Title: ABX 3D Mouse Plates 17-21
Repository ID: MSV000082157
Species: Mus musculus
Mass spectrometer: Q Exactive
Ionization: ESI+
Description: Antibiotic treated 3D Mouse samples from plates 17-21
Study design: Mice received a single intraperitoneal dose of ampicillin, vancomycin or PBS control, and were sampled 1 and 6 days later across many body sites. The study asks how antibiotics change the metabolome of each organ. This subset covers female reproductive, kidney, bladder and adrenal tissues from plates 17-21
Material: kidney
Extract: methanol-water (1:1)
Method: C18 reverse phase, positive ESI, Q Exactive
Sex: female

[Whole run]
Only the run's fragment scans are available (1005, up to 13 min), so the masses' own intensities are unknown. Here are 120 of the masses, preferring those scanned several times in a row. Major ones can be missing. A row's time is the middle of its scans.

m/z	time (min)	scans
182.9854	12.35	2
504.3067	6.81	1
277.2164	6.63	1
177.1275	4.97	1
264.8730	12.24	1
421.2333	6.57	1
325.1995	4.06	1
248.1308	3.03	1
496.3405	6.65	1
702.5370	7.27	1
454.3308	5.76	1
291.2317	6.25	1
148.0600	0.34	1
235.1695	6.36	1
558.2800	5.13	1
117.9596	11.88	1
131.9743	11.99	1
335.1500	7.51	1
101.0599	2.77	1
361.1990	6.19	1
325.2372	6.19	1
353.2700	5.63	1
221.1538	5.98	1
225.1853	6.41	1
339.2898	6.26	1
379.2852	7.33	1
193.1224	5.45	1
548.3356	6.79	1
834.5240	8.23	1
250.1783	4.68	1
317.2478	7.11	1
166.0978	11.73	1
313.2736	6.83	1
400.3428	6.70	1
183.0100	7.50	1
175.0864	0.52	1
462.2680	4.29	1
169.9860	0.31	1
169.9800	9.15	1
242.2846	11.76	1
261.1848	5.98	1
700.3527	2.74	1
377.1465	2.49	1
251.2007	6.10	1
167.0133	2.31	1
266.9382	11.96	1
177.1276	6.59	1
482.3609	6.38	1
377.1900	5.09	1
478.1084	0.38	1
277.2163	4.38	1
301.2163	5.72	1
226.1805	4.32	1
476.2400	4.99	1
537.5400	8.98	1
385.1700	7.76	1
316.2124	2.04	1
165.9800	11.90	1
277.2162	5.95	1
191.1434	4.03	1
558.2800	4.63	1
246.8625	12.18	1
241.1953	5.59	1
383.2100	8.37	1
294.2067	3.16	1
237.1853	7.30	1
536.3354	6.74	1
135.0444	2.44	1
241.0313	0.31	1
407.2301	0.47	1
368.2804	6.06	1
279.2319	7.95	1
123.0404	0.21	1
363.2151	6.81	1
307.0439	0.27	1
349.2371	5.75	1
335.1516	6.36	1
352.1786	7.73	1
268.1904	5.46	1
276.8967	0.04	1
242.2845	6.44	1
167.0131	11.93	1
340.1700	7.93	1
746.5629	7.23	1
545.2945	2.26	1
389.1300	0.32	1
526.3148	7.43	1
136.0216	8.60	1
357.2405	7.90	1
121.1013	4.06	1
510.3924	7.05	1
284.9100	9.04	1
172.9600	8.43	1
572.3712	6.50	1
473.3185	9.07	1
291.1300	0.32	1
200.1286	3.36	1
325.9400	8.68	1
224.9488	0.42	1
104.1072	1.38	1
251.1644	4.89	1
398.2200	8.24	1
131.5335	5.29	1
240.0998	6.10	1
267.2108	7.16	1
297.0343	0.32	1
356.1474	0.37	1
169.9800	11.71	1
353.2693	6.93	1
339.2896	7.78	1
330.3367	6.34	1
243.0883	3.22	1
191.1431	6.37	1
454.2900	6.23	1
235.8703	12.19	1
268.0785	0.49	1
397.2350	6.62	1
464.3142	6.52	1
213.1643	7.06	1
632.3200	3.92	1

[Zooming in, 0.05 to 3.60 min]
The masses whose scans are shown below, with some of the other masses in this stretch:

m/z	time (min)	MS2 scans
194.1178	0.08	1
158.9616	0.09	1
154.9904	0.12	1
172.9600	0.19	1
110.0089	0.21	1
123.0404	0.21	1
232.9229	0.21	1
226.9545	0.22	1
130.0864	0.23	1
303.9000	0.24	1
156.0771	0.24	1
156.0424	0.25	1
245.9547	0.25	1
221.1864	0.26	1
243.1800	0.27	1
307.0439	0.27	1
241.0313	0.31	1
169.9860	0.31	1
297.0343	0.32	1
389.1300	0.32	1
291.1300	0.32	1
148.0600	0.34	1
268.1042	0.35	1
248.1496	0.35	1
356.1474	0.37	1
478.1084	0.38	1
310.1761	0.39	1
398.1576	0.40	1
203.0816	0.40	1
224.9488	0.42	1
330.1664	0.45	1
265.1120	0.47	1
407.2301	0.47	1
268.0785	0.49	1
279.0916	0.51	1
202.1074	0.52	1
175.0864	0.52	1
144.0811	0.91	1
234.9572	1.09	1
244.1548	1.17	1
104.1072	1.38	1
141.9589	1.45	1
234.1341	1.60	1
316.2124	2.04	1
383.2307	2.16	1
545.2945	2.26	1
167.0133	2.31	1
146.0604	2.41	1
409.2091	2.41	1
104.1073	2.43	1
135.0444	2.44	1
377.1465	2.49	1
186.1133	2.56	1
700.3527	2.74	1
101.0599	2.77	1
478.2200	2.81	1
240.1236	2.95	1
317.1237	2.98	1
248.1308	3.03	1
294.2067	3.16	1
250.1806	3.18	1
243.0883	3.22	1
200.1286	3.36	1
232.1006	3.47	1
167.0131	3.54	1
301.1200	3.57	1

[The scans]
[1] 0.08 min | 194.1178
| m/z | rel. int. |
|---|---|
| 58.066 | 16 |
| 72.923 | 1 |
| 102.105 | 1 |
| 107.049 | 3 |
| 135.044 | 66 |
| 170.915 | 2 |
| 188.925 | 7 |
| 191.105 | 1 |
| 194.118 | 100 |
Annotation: Tentatively (4-carboxyphenyl)methyl-trimethylazanium, C[N+](C)(C)Cc1ccc(C(=O)O)cc1 (C11H16NO2, [M]+).
Chance of each structure for C11H16NO2 [M]+:
  (4-carboxyphenyl)methyl-trimethylazanium, C[N+](C)(C)Cc1ccc(C(=O)O)cc1: 0.57
  (3-carboxyphenyl)methyl-trimethylazanium, C[N+](C)(C)Cc1cccc(C(=O)O)c1: 0.06
  not listed: 0.37
Peak assignments:
  58.066 C3H8N+
  107.049 C7H7O+ loss of C4H9NO
  135.044 C8H7O2+ loss of C3H9N
  194.118 precursor

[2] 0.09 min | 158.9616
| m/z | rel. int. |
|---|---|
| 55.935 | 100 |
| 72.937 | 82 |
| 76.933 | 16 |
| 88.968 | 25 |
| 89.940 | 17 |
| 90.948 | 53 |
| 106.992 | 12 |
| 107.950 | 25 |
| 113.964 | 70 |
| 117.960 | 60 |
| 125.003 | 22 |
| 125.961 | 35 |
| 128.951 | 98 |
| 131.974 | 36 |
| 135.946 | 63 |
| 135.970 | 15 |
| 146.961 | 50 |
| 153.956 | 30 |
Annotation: Reads as salt cluster ion.

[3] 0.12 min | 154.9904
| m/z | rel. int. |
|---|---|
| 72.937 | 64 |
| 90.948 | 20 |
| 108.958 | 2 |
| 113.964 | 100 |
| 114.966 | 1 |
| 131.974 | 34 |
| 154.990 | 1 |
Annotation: Reads as inorganic or metal-containing ion.

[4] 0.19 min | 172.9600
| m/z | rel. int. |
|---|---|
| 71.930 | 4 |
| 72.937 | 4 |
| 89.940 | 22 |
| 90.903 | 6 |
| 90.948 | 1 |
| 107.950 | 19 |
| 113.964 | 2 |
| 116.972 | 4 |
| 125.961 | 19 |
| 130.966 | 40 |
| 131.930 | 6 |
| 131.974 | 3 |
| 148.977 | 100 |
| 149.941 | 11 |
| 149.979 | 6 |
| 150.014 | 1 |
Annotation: Reads as inorganic or metal-containing ion.

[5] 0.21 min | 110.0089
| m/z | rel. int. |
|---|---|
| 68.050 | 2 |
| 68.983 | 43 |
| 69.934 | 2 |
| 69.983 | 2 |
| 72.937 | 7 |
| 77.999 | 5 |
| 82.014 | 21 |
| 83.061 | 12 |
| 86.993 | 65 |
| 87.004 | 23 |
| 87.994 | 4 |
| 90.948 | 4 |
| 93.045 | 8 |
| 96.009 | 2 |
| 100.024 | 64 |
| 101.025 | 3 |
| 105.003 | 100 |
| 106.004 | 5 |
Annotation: Likely magnesium adduct ion: MgC3H4NO2+.

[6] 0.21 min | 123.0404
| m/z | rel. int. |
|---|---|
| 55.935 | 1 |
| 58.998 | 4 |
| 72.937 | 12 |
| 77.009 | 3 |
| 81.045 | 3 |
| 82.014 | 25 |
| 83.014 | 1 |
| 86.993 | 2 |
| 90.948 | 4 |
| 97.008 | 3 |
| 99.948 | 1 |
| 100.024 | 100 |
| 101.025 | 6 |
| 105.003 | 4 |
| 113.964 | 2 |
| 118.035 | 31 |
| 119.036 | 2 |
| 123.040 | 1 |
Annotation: Likely magnesium adduct ion: MgC4H7N2O+.

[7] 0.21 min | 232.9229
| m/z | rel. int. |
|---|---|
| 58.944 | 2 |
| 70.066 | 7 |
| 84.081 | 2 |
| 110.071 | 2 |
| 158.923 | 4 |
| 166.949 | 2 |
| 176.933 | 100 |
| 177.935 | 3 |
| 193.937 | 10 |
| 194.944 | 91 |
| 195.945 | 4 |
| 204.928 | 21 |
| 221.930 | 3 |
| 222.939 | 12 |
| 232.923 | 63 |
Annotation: Reads as inorganic or metal-containing ion.

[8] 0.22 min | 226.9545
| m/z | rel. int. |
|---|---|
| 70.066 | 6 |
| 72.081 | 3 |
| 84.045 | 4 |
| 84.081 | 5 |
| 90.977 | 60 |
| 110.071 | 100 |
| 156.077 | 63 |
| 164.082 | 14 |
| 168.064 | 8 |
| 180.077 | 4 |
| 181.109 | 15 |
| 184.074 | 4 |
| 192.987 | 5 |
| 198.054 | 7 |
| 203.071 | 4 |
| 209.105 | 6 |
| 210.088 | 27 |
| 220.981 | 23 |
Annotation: Reads as salt cluster ion. This scan alone may not settle the call.

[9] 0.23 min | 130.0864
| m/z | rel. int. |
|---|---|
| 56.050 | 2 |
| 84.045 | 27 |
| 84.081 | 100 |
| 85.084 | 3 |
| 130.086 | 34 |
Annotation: Tentatively Pipecolic acid, O=C(O)C1CCCCN1 (C6H11NO2, [M+H]+).
Chance of each structure for C6H11NO2 [M+H]+:
  Pipecolic acid, O=C(O)C1CCCCN1: 0.70
  not listed: 0.30
Peak assignments:
  84.045 C4H6NO+ loss of C2H6O
  84.081 C5H10N+ loss of CH2O2
  130.086 precursor

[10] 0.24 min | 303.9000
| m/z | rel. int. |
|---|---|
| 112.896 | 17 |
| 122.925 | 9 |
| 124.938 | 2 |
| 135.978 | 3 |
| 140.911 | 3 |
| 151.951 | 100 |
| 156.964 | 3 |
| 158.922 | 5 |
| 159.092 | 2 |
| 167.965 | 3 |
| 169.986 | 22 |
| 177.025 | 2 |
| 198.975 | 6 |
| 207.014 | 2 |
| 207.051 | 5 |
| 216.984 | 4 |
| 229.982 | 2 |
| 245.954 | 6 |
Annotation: Reads as inorganic or metal-containing ion.

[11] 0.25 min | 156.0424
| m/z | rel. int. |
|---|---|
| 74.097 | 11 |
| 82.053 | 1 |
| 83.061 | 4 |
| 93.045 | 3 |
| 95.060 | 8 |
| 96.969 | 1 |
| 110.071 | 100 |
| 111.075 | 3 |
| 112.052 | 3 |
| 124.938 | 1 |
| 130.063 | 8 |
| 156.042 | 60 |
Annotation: Reads as inorganic or metal-containing ion. This scan alone may not settle the call.

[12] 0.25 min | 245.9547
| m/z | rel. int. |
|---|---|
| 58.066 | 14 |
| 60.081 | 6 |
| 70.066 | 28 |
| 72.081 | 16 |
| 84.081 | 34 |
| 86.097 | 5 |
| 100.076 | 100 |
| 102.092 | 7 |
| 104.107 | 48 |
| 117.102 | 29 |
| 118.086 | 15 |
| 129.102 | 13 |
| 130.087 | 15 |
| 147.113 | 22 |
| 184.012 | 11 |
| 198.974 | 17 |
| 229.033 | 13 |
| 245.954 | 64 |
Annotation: Unassigned.

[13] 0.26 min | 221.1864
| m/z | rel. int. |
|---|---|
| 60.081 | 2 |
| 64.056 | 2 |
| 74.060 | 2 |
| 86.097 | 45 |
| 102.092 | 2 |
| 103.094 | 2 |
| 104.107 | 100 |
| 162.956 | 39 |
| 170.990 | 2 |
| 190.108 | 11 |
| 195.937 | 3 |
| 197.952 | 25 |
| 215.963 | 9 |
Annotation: Low-mass fragments fit 104.107 C5H14NO+, 86.097 C5H12N+. Possible markers: 104.107 (choline), 86.097 (leucine or isoleucine immonium).

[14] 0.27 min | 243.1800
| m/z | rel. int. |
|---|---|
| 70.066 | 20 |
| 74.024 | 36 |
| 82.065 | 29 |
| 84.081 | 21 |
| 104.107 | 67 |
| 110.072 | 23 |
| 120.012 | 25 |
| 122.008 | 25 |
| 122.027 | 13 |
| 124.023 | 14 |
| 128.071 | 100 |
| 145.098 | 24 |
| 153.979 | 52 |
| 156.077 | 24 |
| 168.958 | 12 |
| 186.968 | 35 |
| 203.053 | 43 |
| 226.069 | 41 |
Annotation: Low-mass fragments fit 156.077 C6H10N3O2+, 128.071 C6H10NO2+, 110.072 C5H8N3+, 104.107 C5H14NO+, 84.081 C5H10N+, 82.065 C5H8N+, 74.024 C2H4NO2+, 70.066 C4H8N+. Possible markers: 110.072 (histidine immonium), 104.107 (choline), 84.081 (lysine or pipecolate immonium).

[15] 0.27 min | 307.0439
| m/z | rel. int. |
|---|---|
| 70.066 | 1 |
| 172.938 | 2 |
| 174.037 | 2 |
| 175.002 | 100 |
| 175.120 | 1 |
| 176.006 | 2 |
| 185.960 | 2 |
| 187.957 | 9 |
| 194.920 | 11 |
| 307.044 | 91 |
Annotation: Tentatively Inosine, O=c1nc[nH]c2c1ncn2C1OC(CO)C(O)C1O (C10H12N4O5, [M+K]+). This ion alone may not settle the call.
Peak assignments:
  175.002 C5H4KN4O+
  307.044 precursor

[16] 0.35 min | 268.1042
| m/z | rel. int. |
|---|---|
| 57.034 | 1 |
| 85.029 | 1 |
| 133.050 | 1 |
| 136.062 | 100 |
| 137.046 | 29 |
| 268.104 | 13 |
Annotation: C10H14N5O4+; most likely C10H13N5O4 as [M+H]+. No structure assigned. Likely class: Purine nucleosides.
Chance of each structure for C10H13N5O4 [M+H]+:
  Adenosine, Nc1ncnc2c1ncn2C1OC(CO)C(O)C1O: 0.38
  2-(hydroxymethyl)-5-(2-imino-1H-purin-9-yl)oxolane-3,4-diol, N=c1nc2c(c[nH]1)ncn2C1OC(CO)C(O)C1O: 0.05
  2-(6-aminopurin-9-yl)-5-methoxyoxolane-3,4-diol, COC1OC(n2cnc3c(N)ncnc32)C(O)C1O: 0.05
  2-(6-aminopurin-9-yl)oxane-3,4,5-triol, Nc1ncnc2c1ncn2C1OCC(O)C(O)C1O: 0.03
  not listed: 0.49
Peak assignments:
  136.062 C5H6N5+
  137.046 C5H5N4O+
  268.104 precursor

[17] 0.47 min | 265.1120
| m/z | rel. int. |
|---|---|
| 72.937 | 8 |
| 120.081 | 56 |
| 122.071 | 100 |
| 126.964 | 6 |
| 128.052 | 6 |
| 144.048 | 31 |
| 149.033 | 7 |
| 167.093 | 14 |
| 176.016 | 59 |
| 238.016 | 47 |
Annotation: Ion formula C12H17N4OS+; adduct and structure open. Likely class: Diazines.
Peak assignments:
  120.081 C8H10N+
  122.071 C6H8N3+
  144.048 C6H10NOS+
  167.093 C7H11N4O+ loss of C5H6S
  176.016 C9H6NOS+ loss of C3H11N3

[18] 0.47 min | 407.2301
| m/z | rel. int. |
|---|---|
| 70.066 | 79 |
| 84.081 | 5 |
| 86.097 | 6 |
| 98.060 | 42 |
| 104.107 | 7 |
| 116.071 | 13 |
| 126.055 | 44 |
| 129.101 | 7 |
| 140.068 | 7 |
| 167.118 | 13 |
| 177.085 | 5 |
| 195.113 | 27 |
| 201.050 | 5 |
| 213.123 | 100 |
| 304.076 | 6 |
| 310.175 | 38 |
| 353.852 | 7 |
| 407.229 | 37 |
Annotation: C20H31N4O5+; most likely C20H30N4O5 as [M+H]+. No structure assigned.
Chance of each structure for C20H30N4O5 [M+H]+:
  O=C(O)C1CCCN1C(=O)C1CCCN1C(=O)C1CCCN1C(=O)C1CCCN1 (in silico): 0.22
  O=C(OC(=O)C1CCCN1C(=O)C1CCCN1)C1CCCN1C(=O)C1CCCN1: 0.04
  not listed: 0.74
Peak assignments:
  70.066 C4H8N+
  84.081 C5H10N+
  86.097 C5H12N+
  98.060 C5H8NO+
  104.107 C5H14NO+
  116.071 C5H10NO2+
  126.055 C6H8NO2+
  167.118 C9H15N2O+
  195.113 C10H15N2O2+
  213.123 C10H17N2O3+
  407.229 precursor

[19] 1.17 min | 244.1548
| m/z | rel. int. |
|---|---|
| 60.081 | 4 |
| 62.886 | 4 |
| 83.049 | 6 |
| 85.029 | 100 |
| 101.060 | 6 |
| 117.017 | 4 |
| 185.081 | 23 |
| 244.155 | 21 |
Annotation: [M]+ of CAR 5:1, C12H22NO4; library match, given at the level the spectrum supports. The chain is known only by its carbons and double bonds.
Peak assignments:
  60.081 C3H10N+
  83.049 C5H7O+
  85.029 C4H5O2+
  101.060 C5H9O2+
  185.081 C9H13O4+ loss of C3H9N
  244.155 precursor

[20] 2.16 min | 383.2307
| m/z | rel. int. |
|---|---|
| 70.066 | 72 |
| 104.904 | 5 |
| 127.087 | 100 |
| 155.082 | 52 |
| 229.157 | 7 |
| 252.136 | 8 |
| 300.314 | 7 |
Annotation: C18H31N4O5+; most likely C18H30N4O5 as [M+H]+. No structure assigned.
Chance of each structure for C18H30N4O5 [M+H]+:
  CC(C)CC(NC(=O)C1CCCN1C(=O)C1CCCN1C(=O)CN)C(=O)O (in silico): 0.10
  CCC(C)C(NC(=O)C1CCCN1C(=O)C1CCCN1C(=O)CN)C(=O)O (in silico): 0.06
  not listed: 0.84
Peak assignments:
  70.066 C4H8N+
  127.087 C6H11N2O+
  155.082 C7H11N2O2+

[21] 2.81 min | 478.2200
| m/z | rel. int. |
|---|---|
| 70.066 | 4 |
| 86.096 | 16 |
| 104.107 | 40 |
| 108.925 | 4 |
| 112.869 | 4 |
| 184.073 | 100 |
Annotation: Formula candidates: C21H37NO9P+, score 0.32. Low-mass fragments fit 104.107 C5H14NO+, 86.096 C5H12N+. Possible markers: 104.107 (choline).

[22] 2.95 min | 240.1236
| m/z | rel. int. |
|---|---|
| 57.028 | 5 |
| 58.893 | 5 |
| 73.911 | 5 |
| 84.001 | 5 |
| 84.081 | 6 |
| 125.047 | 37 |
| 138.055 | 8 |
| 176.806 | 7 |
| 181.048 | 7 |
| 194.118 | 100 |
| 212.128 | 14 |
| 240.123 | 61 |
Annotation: C12H18NO4+; most likely C12H17NO4 as [M+H]+. No structure assigned.
Chance of each structure for C12H17NO4 [M+H]+:
  CC(C)CC(Nc1ccc(O)c(O)c1)C(=O)O (in silico): 0.16
  not listed: 0.84
Peak assignments:
  84.081 C5H10N+
  125.047 C6H7NO2+•
  138.055 C7H8NO2+
  194.118 C11H16NO2+ loss of CH2O2
  212.128 C11H18NO3+ loss of CO
  240.123 precursor

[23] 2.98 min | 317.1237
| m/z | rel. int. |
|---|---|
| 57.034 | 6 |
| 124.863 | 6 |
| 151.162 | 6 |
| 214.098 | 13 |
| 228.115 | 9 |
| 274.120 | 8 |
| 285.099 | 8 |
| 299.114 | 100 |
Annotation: C15H17N4O4+; most likely C15H16N4O4 as [M+H]+. No structure assigned.
Peak assignments:
  57.034 C3H5O+
  214.098 C12H12N3O+
  285.099 C14H13N4O3+ loss of CH4O
  299.114 C15H15N4O3+ loss of H2O

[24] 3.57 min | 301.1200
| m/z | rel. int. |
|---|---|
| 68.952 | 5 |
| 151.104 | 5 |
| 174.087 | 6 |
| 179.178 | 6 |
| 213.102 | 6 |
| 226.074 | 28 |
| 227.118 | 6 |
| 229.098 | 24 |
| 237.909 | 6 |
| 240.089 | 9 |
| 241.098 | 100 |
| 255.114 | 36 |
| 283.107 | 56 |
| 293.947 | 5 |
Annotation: C16H17N2O4+; most likely C16H16N2O4 as [M+H]+. No structure assigned.
Chance of each structure for C16H16N2O4 [M+H]+:
  C=CC1=C(C)C(=CC2=NC(=O)C(CCC(=O)O)=C2C)NC1=O: 0.16
  not listed: 0.84
Peak assignments:
  213.102 C13H13N2O+ loss of C3H4O3
  226.074 C13H10N2O2+•
  227.118 C14H15N2O+ loss of C2H2O3
  229.098 C13H13N2O2+ loss of C3H4O2
  241.098 C14H13N2O2+ loss of C2H4O2
  255.114 C15H15N2O2+ loss of CH2O2

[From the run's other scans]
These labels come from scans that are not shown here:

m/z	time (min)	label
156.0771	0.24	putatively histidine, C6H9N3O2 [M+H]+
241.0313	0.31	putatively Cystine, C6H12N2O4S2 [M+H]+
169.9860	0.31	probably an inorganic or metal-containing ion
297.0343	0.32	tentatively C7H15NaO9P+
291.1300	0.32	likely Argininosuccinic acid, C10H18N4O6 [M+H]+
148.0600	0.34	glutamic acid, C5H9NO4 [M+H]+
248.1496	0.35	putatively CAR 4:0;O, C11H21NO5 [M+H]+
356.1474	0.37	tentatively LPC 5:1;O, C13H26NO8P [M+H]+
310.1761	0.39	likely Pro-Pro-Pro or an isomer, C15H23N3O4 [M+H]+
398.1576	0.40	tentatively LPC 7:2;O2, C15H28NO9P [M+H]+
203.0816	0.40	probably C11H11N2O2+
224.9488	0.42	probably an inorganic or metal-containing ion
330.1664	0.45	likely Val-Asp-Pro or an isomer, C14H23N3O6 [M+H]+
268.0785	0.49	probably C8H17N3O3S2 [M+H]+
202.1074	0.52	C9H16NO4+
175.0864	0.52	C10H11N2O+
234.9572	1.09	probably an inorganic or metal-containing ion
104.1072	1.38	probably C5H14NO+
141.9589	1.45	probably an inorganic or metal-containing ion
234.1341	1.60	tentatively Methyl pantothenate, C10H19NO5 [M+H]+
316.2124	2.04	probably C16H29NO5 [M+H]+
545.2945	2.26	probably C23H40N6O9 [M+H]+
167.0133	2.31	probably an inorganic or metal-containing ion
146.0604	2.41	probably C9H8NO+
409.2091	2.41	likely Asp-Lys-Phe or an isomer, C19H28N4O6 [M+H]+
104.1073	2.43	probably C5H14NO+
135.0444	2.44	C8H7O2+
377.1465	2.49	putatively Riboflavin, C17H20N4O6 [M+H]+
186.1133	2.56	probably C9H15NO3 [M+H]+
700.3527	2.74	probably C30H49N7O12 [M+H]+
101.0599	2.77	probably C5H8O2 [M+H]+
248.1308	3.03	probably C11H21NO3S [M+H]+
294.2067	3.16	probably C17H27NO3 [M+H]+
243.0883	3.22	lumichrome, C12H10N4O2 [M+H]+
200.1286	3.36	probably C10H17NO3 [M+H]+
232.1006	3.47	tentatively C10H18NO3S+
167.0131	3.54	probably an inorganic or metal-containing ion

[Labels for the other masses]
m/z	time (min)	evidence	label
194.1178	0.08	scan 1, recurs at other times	tentatively (4-carboxyphenyl)methyl-trimethylazanium, C11H16NO2 [M]+, usually a lab contaminant (perhaps background, or a peak's tail)
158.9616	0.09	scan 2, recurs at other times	probably a salt cluster ion (perhaps background, or a peak's tail)
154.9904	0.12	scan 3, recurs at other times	probably an inorganic or metal-containing ion (perhaps background, or a peak's tail)
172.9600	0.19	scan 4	probably an inorganic or metal-containing ion
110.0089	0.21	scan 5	probably a magnesium adduct ion
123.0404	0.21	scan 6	probably a magnesium adduct ion
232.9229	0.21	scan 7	probably an inorganic or metal-containing ion
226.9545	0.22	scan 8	probably a salt cluster ion
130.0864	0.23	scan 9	tentatively Pipecolic acid, C6H11NO2 [M+H]+
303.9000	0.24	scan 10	probably an inorganic or metal-containing ion
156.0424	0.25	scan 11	probably an inorganic or metal-containing ion
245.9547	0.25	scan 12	unknown
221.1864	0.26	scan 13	unknown
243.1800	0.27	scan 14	unknown
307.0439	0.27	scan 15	tentatively Inosine, C10H12N4O5 [M+K]+
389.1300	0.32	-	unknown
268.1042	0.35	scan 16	probably C10H13N5O4 [M+H]+
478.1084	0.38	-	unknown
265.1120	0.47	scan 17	C12H17N4OS+
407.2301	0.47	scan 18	probably C20H30N4O5 [M+H]+
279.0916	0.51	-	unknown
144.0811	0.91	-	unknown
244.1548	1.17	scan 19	putatively CAR 5:1, C12H22NO4 [M]+
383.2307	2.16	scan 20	probably C18H30N4O5 [M+H]+
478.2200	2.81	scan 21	unknown
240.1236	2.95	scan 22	probably C12H17NO4 [M+H]+
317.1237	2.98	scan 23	probably C15H16N4O4 [M+H]+
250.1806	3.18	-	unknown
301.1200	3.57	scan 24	probably C16H16N2O4 [M+H]+